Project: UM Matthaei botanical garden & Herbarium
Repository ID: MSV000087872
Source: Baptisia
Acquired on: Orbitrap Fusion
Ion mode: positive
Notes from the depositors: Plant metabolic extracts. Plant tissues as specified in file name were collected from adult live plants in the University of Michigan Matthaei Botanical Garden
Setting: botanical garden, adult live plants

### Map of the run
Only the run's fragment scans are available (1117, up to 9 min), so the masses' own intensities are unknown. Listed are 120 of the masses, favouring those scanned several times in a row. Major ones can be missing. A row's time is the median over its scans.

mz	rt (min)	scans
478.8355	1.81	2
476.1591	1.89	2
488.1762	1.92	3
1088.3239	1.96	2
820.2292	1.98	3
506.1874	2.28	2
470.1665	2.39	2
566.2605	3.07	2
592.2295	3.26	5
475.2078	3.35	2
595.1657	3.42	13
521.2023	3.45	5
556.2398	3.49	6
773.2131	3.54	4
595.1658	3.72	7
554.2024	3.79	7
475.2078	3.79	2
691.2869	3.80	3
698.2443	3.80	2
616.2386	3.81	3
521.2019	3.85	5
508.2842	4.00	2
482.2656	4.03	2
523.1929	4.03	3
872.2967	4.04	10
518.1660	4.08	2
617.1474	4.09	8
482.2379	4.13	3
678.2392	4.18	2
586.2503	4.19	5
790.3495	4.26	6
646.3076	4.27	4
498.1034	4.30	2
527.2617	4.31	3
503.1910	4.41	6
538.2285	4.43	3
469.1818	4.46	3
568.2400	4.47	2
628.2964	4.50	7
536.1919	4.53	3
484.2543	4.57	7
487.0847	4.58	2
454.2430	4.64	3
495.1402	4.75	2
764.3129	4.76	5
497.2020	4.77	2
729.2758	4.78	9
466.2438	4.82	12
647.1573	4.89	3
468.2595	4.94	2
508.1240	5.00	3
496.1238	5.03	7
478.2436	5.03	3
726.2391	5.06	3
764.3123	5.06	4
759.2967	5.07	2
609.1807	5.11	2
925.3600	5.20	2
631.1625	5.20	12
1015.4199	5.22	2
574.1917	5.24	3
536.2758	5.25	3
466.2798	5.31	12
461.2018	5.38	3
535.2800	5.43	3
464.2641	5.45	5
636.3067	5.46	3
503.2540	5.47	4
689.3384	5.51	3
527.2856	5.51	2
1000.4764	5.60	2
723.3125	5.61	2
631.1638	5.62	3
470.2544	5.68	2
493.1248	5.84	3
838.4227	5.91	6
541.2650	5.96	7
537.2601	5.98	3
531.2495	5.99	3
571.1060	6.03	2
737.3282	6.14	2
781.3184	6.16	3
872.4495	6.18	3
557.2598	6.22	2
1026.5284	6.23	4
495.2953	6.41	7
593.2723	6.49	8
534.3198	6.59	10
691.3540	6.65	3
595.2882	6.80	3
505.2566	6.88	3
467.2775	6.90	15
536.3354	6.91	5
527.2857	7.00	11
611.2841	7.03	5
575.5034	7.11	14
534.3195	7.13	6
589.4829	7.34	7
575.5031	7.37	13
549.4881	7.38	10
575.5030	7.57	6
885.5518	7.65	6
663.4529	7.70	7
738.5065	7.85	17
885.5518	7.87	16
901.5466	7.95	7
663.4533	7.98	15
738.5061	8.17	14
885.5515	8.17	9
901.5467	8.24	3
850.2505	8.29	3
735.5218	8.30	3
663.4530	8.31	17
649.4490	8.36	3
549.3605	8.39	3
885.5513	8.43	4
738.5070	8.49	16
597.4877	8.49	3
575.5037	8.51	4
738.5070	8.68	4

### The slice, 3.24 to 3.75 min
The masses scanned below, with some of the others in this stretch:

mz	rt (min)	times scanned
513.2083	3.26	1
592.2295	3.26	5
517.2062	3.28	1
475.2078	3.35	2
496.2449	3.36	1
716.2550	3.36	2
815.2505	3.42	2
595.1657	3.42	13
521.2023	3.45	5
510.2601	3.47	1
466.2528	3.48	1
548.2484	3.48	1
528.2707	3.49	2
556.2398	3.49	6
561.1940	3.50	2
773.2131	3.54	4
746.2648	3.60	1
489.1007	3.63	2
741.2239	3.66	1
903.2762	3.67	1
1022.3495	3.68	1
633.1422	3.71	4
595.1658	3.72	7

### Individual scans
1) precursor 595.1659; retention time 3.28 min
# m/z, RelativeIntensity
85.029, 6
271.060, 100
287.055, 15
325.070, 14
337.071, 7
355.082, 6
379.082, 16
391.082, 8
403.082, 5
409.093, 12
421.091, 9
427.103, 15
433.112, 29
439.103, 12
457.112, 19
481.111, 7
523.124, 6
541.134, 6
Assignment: The ion is C27H31O15+.
Peaks: m/z 85.029 C4H5O2+; m/z 271.060 C15H11O5+; m/z 287.055 C15H11O6+; m/z 325.070 C18H13O6+; m/z 337.071 C19H13O6+; m/z 355.082 C19H15O7+; m/z 427.103 C22H19O9+; m/z 433.112 C21H21O10+; m/z 457.112 C23H21O10+; m/z 523.124 C27H23O11+; m/z 541.134 C27H25O12+ (loss of 3 H2O)

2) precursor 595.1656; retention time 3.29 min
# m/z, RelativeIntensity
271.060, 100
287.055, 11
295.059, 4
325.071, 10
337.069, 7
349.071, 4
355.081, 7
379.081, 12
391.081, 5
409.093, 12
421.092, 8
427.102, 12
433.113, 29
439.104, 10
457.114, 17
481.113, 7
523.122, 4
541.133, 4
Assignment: The ion is C27H31O15+.
Peaks: m/z 271.060 C15H11O5+; m/z 287.055 C15H11O6+; m/z 325.071 C18H13O6+; m/z 355.081 C19H15O7+; m/z 427.102 C22H19O9+; m/z 433.113 C21H21O10+; m/z 457.114 C23H21O10+; m/z 481.113 C25H21O10+; m/z 541.133 C27H25O12+ (loss of 3 H2O)

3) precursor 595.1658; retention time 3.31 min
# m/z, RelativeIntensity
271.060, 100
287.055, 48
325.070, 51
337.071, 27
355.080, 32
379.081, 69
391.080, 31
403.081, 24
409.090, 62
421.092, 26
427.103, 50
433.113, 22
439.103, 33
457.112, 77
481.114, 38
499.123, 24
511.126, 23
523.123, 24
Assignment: The ion is C27H31O15+.
Peaks: m/z 271.060 C15H11O5+; m/z 287.055 C15H11O6+; m/z 325.070 C18H13O6+; m/z 337.071 C19H13O6+; m/z 427.103 C22H19O9+; m/z 433.113 C21H21O10+; m/z 457.112 C23H21O10+; m/z 481.114 C25H21O10+; m/z 499.123 C25H23O11+; m/z 523.123 C27H23O11+

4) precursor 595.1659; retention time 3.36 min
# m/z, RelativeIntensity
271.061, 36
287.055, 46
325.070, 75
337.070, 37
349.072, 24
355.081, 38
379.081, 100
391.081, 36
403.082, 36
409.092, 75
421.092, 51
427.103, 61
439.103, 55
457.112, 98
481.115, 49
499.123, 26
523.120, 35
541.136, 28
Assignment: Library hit: Vicenin 2; C27H30O15; [M+H]+; O=c1cc(-c2ccc(O)cc2)oc2c(C3OC(CO)C(O)C(O)C3O)c(O)c(C3OC(CO)C(O)C(O)C3O)c(O)c12.
Peaks: m/z 287.055 C15H11O6+; m/z 325.070 C18H13O6+; m/z 337.070 C19H13O6+; m/z 355.081 C19H15O7+; m/z 427.103 C22H19O9+; m/z 457.112 C23H21O10+; m/z 481.115 C25H21O10+; m/z 499.123 C25H23O11+; m/z 541.136 C27H25O12+ (loss of 3 H2O)

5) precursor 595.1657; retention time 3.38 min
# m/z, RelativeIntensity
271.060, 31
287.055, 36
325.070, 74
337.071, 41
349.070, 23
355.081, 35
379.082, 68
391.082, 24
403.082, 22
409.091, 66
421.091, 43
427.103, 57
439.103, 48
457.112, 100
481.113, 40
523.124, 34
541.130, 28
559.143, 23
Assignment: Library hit: Vicenin 2; C27H30O15; [M+H]+; O=c1cc(-c2ccc(O)cc2)oc2c(C3OC(CO)C(O)C(O)C3O)c(O)c(C3OC(CO)C(O)C(O)C3O)c(O)c12.
Peaks: m/z 287.055 C15H11O6+; m/z 325.070 C18H13O6+; m/z 337.071 C19H13O6+; m/z 355.081 C19H15O7+; m/z 427.103 C22H19O9+; m/z 457.112 C23H21O10+; m/z 481.113 C25H21O10+; m/z 523.124 C27H23O11+; m/z 559.143 C27H27O13+ (loss of 2 H2O)

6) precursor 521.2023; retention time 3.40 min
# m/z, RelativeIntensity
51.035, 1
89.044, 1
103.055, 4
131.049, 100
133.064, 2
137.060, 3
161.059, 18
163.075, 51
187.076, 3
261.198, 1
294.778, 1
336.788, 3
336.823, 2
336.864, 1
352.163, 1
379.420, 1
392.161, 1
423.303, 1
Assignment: The ion is C26H33O11+.
Peaks: m/z 131.049 C9H7O+; m/z 161.059 C10H9O2+; m/z 163.075 C10H11O2+

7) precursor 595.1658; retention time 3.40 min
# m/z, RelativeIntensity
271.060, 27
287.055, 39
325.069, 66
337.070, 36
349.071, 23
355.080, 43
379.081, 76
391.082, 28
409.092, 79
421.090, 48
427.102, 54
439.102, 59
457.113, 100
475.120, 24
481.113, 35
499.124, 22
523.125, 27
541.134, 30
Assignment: Neutral formula C27H30O15 ([M+H]+); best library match Vicenin 2, SMILES O=c1cc(-c2ccc(O)cc2)oc2c(C3OC(CO)C(O)C(O)C3O)c(O)c(C3OC(CO)C(O)C(O)C3O)c(O)c12.
Peaks: m/z 287.055 C15H11O6+; m/z 337.070 C19H13O6+; m/z 427.102 C22H19O9+; m/z 457.113 C23H21O10+; m/z 481.113 C25H21O10+; m/z 499.124 C25H23O11+; m/z 523.125 C27H23O11+; m/z 541.134 C27H25O12+ (loss of 3 H2O)

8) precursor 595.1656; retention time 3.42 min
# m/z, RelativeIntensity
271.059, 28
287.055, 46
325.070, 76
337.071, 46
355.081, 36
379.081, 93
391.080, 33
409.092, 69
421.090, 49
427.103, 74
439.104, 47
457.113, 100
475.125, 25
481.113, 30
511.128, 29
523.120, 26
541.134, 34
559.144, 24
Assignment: Putatively Vicenin 2 (C27H30O15, [M+H]+): O=c1cc(-c2ccc(O)cc2)oc2c(C3OC(CO)C(O)C(O)C3O)c(O)c(C3OC(CO)C(O)C(O)C3O)c(O)c12.
Peaks: m/z 287.055 C15H11O6+; m/z 325.070 C18H13O6+; m/z 337.071 C19H13O6+; m/z 355.081 C19H15O7+; m/z 427.103 C22H19O9+; m/z 457.113 C23H21O10+; m/z 481.113 C25H21O10+; m/z 541.134 C27H25O12+ (loss of 3 H2O); m/z 559.144 C27H27O13+ (loss of 2 H2O)

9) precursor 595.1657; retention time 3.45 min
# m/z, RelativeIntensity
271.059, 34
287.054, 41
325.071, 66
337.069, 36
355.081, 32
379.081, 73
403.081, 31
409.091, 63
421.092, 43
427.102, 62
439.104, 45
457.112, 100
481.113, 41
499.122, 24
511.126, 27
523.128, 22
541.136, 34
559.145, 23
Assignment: Level 2: Vicenin 2 | C27H30O15 | [M+H]+ | O=c1cc(-c2ccc(O)cc2)oc2c(C3OC(CO)C(O)C(O)C3O)c(O)c(C3OC(CO)C(O)C(O)C3O)c(O)c12.
Peaks: m/z 287.054 C15H11O6+; m/z 325.071 C18H13O6+; m/z 355.081 C19H15O7+; m/z 427.102 C22H19O9+; m/z 457.112 C23H21O10+; m/z 481.113 C25H21O10+; m/z 499.122 C25H23O11+; m/z 511.126 C26H23O11+; m/z 541.136 C27H25O12+ (loss of 3 H2O); m/z 559.145 C27H27O13+ (loss of 2 H2O)

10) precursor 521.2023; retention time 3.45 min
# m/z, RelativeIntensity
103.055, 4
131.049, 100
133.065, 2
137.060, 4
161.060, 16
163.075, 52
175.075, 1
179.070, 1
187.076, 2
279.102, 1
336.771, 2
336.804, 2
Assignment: The ion is C26H33O11+.
Peaks: m/z 103.055 C8H7+; m/z 131.049 C9H7O+; m/z 161.060 C10H9O2+; m/z 163.075 C10H11O2+

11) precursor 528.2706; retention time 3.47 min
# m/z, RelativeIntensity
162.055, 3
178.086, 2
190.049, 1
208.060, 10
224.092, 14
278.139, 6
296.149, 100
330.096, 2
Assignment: Formula candidates: C28H38N3O7+, score 0.59. The first would be C28H37N3O7 as [M+H]+. Assuming C28H38N3O7+: assigned ions: 296.149 C15H22NO5+, 278.139 C15H20NO4+, 224.092 C11H14NO4+, 208.060 C10H10NO4+. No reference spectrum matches.

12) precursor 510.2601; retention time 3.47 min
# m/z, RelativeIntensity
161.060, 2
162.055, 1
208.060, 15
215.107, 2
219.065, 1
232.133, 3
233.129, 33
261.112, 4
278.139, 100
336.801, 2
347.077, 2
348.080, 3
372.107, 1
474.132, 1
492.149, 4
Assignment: Ion formula probably C28H36N3O6+.
Peaks: m/z 208.060 C10H10NO4+; m/z 233.129 C13H17N2O2+; m/z 261.112 C15H17O4+; m/z 278.139 C15H20NO4+

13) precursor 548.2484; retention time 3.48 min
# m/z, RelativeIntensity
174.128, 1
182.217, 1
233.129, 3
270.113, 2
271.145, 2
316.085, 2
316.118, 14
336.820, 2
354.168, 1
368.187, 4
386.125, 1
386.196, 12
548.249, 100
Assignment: Neutral losses: C6H10O5 to 386.196. By mass alone: 174.128 C12H16N+. Formula: undetermined. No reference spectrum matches.

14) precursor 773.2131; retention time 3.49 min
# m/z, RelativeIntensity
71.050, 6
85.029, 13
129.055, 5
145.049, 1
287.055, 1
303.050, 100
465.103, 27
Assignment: Ion C33H41O21+, likely [M+H]+ of C33H40O21; structure open. Likely class: Flavonoids.
Candidates for C33H40O21 [M+H]+, with the chance of each: CC1OC(OC2C(Oc3c(-c4ccc(O)c(O)c4)oc4cc(OC5OC(CO)C(O)C(O)C5O)cc(O)c4c3=O)OC(CO)C(O)C2O)C(O)C(O)C1O (0.08); CC1OC(OCC2OC(Oc3c(-c4ccc(O)cc4)oc4cc(O)c(OC5OC(CO)C(O)C(O)C5O)c(O)c4c3=O)C(O)C(O)C2O)C(O)C(O)C1O (0.04); CC1OC(OCC2OC(Oc3cc(O)c4c(=O)c(OC5OC(CO)C(O)C(O)C5O)c(-c5ccc(O)c(O)c5)oc4c3)C(O)C(O)C2O)C(O)C(O)C1O (0.03); other (0.85)
Peaks: m/z 71.050 C4H7O+; m/z 85.029 C4H5O2+; m/z 129.055 C6H9O3+; m/z 303.050 C15H11O7+; m/z 465.103 C21H21O12+

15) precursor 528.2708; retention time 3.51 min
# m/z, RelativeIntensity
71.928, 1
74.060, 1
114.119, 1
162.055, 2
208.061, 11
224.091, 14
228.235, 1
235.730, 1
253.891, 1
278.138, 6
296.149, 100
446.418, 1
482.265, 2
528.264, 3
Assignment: Formula candidates: C28H38N3O7+, score 0.79. The first would be C28H37N3O7 as [M+H]+. Assuming C28H38N3O7+: assigned product ions: 296.149 C15H22NO5+, 278.138 C15H20NO4+, 224.091 C11H14NO4+, 208.061 C10H10NO4+. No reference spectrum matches.

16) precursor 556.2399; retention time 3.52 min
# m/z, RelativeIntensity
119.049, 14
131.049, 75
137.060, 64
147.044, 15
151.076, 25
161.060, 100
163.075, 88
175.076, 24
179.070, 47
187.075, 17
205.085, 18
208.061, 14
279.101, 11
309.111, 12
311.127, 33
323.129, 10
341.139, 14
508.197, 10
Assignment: [M+NH4]+ of C26H34O12; a weak lead is COc1cc(C(OC2OC(CO)C(O)C(O)C2O)C(CO)Oc2ccc(C=CCO)cc2OC)ccc1O or something close to it.
Peaks: m/z 119.049 C8H7O+; m/z 131.049 C9H7O+; m/z 137.060 C8H9O2+; m/z 147.044 C9H7O2+; m/z 151.076 C9H11O2+; m/z 161.060 C10H9O2+; m/z 163.075 C10H11O2+; m/z 175.076 C11H11O2+; m/z 179.070 C10H11O3+; m/z 187.075 C12H11O2+; m/z 205.085 C12H13O3+; m/z 208.061 C10H10NO4+; m/z 279.101 C18H15O3+

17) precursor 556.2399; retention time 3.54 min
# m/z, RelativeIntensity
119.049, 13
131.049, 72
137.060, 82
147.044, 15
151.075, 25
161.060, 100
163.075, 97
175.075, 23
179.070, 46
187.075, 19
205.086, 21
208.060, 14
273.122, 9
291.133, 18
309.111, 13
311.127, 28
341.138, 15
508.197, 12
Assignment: [M+NH4]+ of C26H34O12; a weak lead is COc1cc(C(OC2OC(CO)C(O)C(O)C2O)C(CO)Oc2ccc(C=CCO)cc2OC)ccc1O or something close to it.
Peaks: m/z 119.049 C8H7O+; m/z 131.049 C9H7O+; m/z 137.060 C8H9O2+; m/z 147.044 C9H7O2+; m/z 151.075 C9H11O2+; m/z 161.060 C10H9O2+; m/z 163.075 C10H11O2+; m/z 175.075 C11H11O2+; m/z 179.070 C10H11O3+; m/z 187.075 C12H11O2+; m/z 205.086 C12H13O3+; m/z 208.060 C10H10NO4+

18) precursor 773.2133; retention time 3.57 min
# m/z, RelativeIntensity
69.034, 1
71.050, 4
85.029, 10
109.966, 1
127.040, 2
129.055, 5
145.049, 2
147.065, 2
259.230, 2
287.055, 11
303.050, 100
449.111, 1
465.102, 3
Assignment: Ion C33H41O21+, likely [M+H]+ of C33H40O21; structure open.
Candidates for C33H40O21 [M+H]+, with the chance of each: CC1OC(OC2C(Oc3c(-c4ccc(O)c(O)c4)oc4cc(OC5OC(CO)C(O)C(O)C5O)cc(O)c4c3=O)OC(CO)C(O)C2O)C(O)C(O)C1O (0.08); CC1OC(OCC2OC(Oc3c(-c4ccc(O)cc4)oc4cc(O)c(OC5OC(CO)C(O)C(O)C5O)c(O)c4c3=O)C(O)C(O)C2O)C(O)C(O)C1O (0.04); CC1OC(OCC2OC(Oc3cc(O)c4c(=O)c(OC5OC(CO)C(O)C(O)C5O)c(-c5ccc(O)c(O)c5)oc4c3)C(O)C(O)C2O)C(O)C(O)C1O (0.03); other (0.85)
Peaks: m/z 85.029 C4H5O2+; m/z 129.055 C6H9O3+; m/z 287.055 C15H11O6+; m/z 303.050 C15H11O7+

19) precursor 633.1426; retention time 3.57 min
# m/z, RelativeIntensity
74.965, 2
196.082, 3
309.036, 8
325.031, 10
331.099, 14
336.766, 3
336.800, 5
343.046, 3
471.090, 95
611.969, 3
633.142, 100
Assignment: Likely Luteolin-7,3'-di-O-glucoside, O=c1cc(-c2ccc(O)c(OC3OC(CO)C(O)C(O)C3O)c2)oc2cc(OC3OC(CO)C(O)C(O)C3O)cc(O)c12 or a close isomer (C27H30O16, [M+Na]+). Likely class: Flavonoids.
Peaks: m/z 309.036 C15H10NaO6+; m/z 325.031 C15H10NaO7+; m/z 331.099 C12H20NaO9+; m/z 471.090 C21H20NaO11+; m/z 633.142 C27H30NaO16+ precursor

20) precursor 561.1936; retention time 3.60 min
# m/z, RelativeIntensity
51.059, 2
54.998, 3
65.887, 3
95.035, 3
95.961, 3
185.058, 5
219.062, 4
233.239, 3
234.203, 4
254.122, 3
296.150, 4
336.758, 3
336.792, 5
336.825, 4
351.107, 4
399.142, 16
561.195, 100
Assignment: Elutes with scan 16, and together they fit one molecule, C26H34O12, as [M+NH4]+ there and [M+Na]+ here. The ion is then C26H34NaO12+.

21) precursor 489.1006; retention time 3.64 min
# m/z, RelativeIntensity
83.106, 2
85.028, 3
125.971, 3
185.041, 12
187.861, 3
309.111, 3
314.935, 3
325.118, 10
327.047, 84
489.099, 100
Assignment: Ion C21H22NaO12+, likely [M+Na]+ of C21H22O12; structure open.
Peaks: m/z 185.041 C6H10NaO5+; m/z 327.047 C15H12NaO7+; m/z 489.099 C21H22NaO12+ precursor

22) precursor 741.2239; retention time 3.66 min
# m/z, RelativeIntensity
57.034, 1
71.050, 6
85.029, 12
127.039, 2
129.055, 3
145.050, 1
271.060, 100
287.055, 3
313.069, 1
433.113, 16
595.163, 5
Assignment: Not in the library, but it fragments like Kaempferol 3-O-neohesperidoside 7-O-glucoside (CC1OC(OC2C(Oc3c(-c4ccc(O)cc4)oc4cc(OC5OC(CO)C(O)C(O)C5O)cc(O)c4c3=O)OC(CO)C(O)C2O)C(O)C(O)C1O) offset by -15.9949 = -O. Ion C33H41O19+, neutral C33H40O19. Suggests one oxygen fewer (a deoxy form). Treat the relationship as a lead only.
Peaks: m/z 57.034 C3H5O+; m/z 71.050 C4H7O+; m/z 85.029 C4H5O2+; m/z 129.055 C6H9O3+; m/z 145.050 C6H9O4+; m/z 271.060 C15H11O5+; m/z 287.055 C15H11O6+; m/z 433.113 C21H21O10+

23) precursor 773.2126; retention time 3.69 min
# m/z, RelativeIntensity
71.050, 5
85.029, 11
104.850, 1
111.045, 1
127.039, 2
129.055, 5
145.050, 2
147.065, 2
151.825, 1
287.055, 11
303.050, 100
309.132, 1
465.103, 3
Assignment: Ion C33H41O21+, likely [M+H]+ of C33H40O21; structure open.
Candidates for C33H40O21 [M+H]+, with the chance of each: CC1OC(OC2C(Oc3c(-c4ccc(O)c(O)c4)oc4cc(OC5OC(CO)C(O)C(O)C5O)cc(O)c4c3=O)OC(CO)C(O)C2O)C(O)C(O)C1O (0.08); CC1OC(OCC2OC(Oc3c(-c4ccc(O)cc4)oc4cc(O)c(OC5OC(CO)C(O)C(O)C5O)c(O)c4c3=O)C(O)C(O)C2O)C(O)C(O)C1O (0.04); CC1OC(OCC2OC(Oc3cc(O)c4c(=O)c(OC5OC(CO)C(O)C(O)C5O)c(-c5ccc(O)c(O)c5)oc4c3)C(O)C(O)C2O)C(O)C(O)C1O (0.03); other (0.85)
Peaks: m/z 71.050 C4H7O+; m/z 85.029 C4H5O2+; m/z 129.055 C6H9O3+; m/z 287.055 C15H11O6+; m/z 303.050 C15H11O7+

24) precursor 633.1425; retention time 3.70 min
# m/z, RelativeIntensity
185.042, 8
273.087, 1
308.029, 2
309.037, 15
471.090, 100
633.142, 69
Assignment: Likely kaempferol 3,7-di-O-glucoside, O=c1c(OC2OC(CO)C(O)C(O)C2O)c(-c2ccc(O)cc2)oc2cc(OC3OC(CO)C(O)C(O)C3O)cc(O)c12 or a close isomer (C27H30O16, [M+Na]+). Likely class: Flavonoids.
Candidates for C27H30O16 [M+Na]+, with the chance of each: kaempferol 3,7-di-O-glucoside, O=c1c(OC2OC(CO)C(O)C(O)C2O)c(-c2ccc(O)cc2)oc2cc(OC3OC(CO)C(O)C(O)C3O)cc(O)c12 (0.15); Cyanidin-3,5-di-O-glucoside, [O-]c1cc(-c2[o+]c3cc(O)cc(OC4OC(CO)C(O)C(O)C4O)c3cc2OC2OC(CO)C(O)C(O)C2O)ccc1O (0.10); other (0.75)
Peaks: m/z 185.042 C6H10NaO5+; m/z 309.037 C15H10NaO6+; m/z 471.090 C21H20NaO11+; m/z 633.142 C27H30NaO16+ precursor

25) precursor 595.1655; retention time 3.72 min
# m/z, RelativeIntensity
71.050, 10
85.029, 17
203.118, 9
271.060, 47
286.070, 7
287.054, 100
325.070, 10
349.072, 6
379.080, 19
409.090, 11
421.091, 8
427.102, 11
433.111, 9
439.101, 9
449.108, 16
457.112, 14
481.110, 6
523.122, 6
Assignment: The ion is C27H31O15+. This scan alone may not settle the call.

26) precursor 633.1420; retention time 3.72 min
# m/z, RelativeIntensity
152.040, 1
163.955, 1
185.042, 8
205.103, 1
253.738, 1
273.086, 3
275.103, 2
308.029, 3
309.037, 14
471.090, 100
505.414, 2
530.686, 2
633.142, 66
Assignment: Likely kaempferol 3,7-di-O-glucoside, O=c1c(OC2OC(CO)C(O)C(O)C2O)c(-c2ccc(O)cc2)oc2cc(OC3OC(CO)C(O)C(O)C3O)cc(O)c12 or a close isomer (C27H30O16, [M+Na]+). Likely class: Flavonoids.
Candidates for C27H30O16 [M+Na]+, with the chance of each: kaempferol 3,7-di-O-glucoside, O=c1c(OC2OC(CO)C(O)C(O)C2O)c(-c2ccc(O)cc2)oc2cc(OC3OC(CO)C(O)C(O)C3O)cc(O)c12 (0.15); Cyanidin-3,5-di-O-glucoside, [O-]c1cc(-c2[o+]c3cc(O)cc(OC4OC(CO)C(O)C(O)C4O)c3cc2OC2OC(CO)C(O)C(O)C2O)ccc1O (0.10); other (0.75)
Peaks: m/z 185.042 C6H10NaO5+; m/z 309.037 C15H10NaO6+; m/z 471.090 C21H20NaO11+; m/z 633.142 C27H30NaO16+ precursor

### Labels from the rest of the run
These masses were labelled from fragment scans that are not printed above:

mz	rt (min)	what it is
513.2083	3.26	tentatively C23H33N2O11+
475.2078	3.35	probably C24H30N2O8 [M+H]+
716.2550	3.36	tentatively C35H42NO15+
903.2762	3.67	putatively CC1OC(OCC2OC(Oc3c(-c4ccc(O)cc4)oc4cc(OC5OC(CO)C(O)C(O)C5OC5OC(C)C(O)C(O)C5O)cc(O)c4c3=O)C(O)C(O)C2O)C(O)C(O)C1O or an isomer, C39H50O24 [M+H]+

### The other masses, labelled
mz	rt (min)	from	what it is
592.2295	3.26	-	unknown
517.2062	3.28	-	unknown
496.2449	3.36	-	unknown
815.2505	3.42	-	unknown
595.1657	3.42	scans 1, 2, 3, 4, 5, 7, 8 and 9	putatively Vicenin 2, C27H30O15 [M+H]+
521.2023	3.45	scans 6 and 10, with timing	probably [M+H-H2O]+ of the molecule that gives 556.2398 (C26H34O12)
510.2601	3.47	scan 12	tentatively C28H36N3O6+
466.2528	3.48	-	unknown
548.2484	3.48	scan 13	unknown
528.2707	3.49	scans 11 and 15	unknown
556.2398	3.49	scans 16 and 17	tentatively COc1cc(C(OC2OC(CO)C(O)C(O)C2O)C(CO)Oc2ccc(C=CCO)cc2OC)ccc1O or an isomer, C26H34O12 [M+NH4]+
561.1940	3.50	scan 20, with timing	probably [M+Na]+ of the molecule that gives 556.2398 (C26H34O12)
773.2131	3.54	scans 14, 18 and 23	probably C33H40O21 [M+H]+
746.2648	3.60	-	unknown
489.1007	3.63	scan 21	probably C21H22O12 [M+Na]+
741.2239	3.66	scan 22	C33H41O19+
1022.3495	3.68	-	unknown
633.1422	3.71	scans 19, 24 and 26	likely Luteolin-7,3'-di-O-glucoside or an isomer, C27H30O16 [M+Na]+
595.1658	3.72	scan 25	probably C27H31O15+

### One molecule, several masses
- At 3.49 min, 3 masses probably come from one molecule, tentatively COc1cc(C(OC2OC(CO)C(O)C(O)C2O)C(CO)Oc2ccc(C=CCO)cc2OC)ccc1O or an isomer (C26H34O12): 556.2398 [M+NH4]+, 561.1940 [M+Na]+ and 521.2023 [M+H-H2O]+.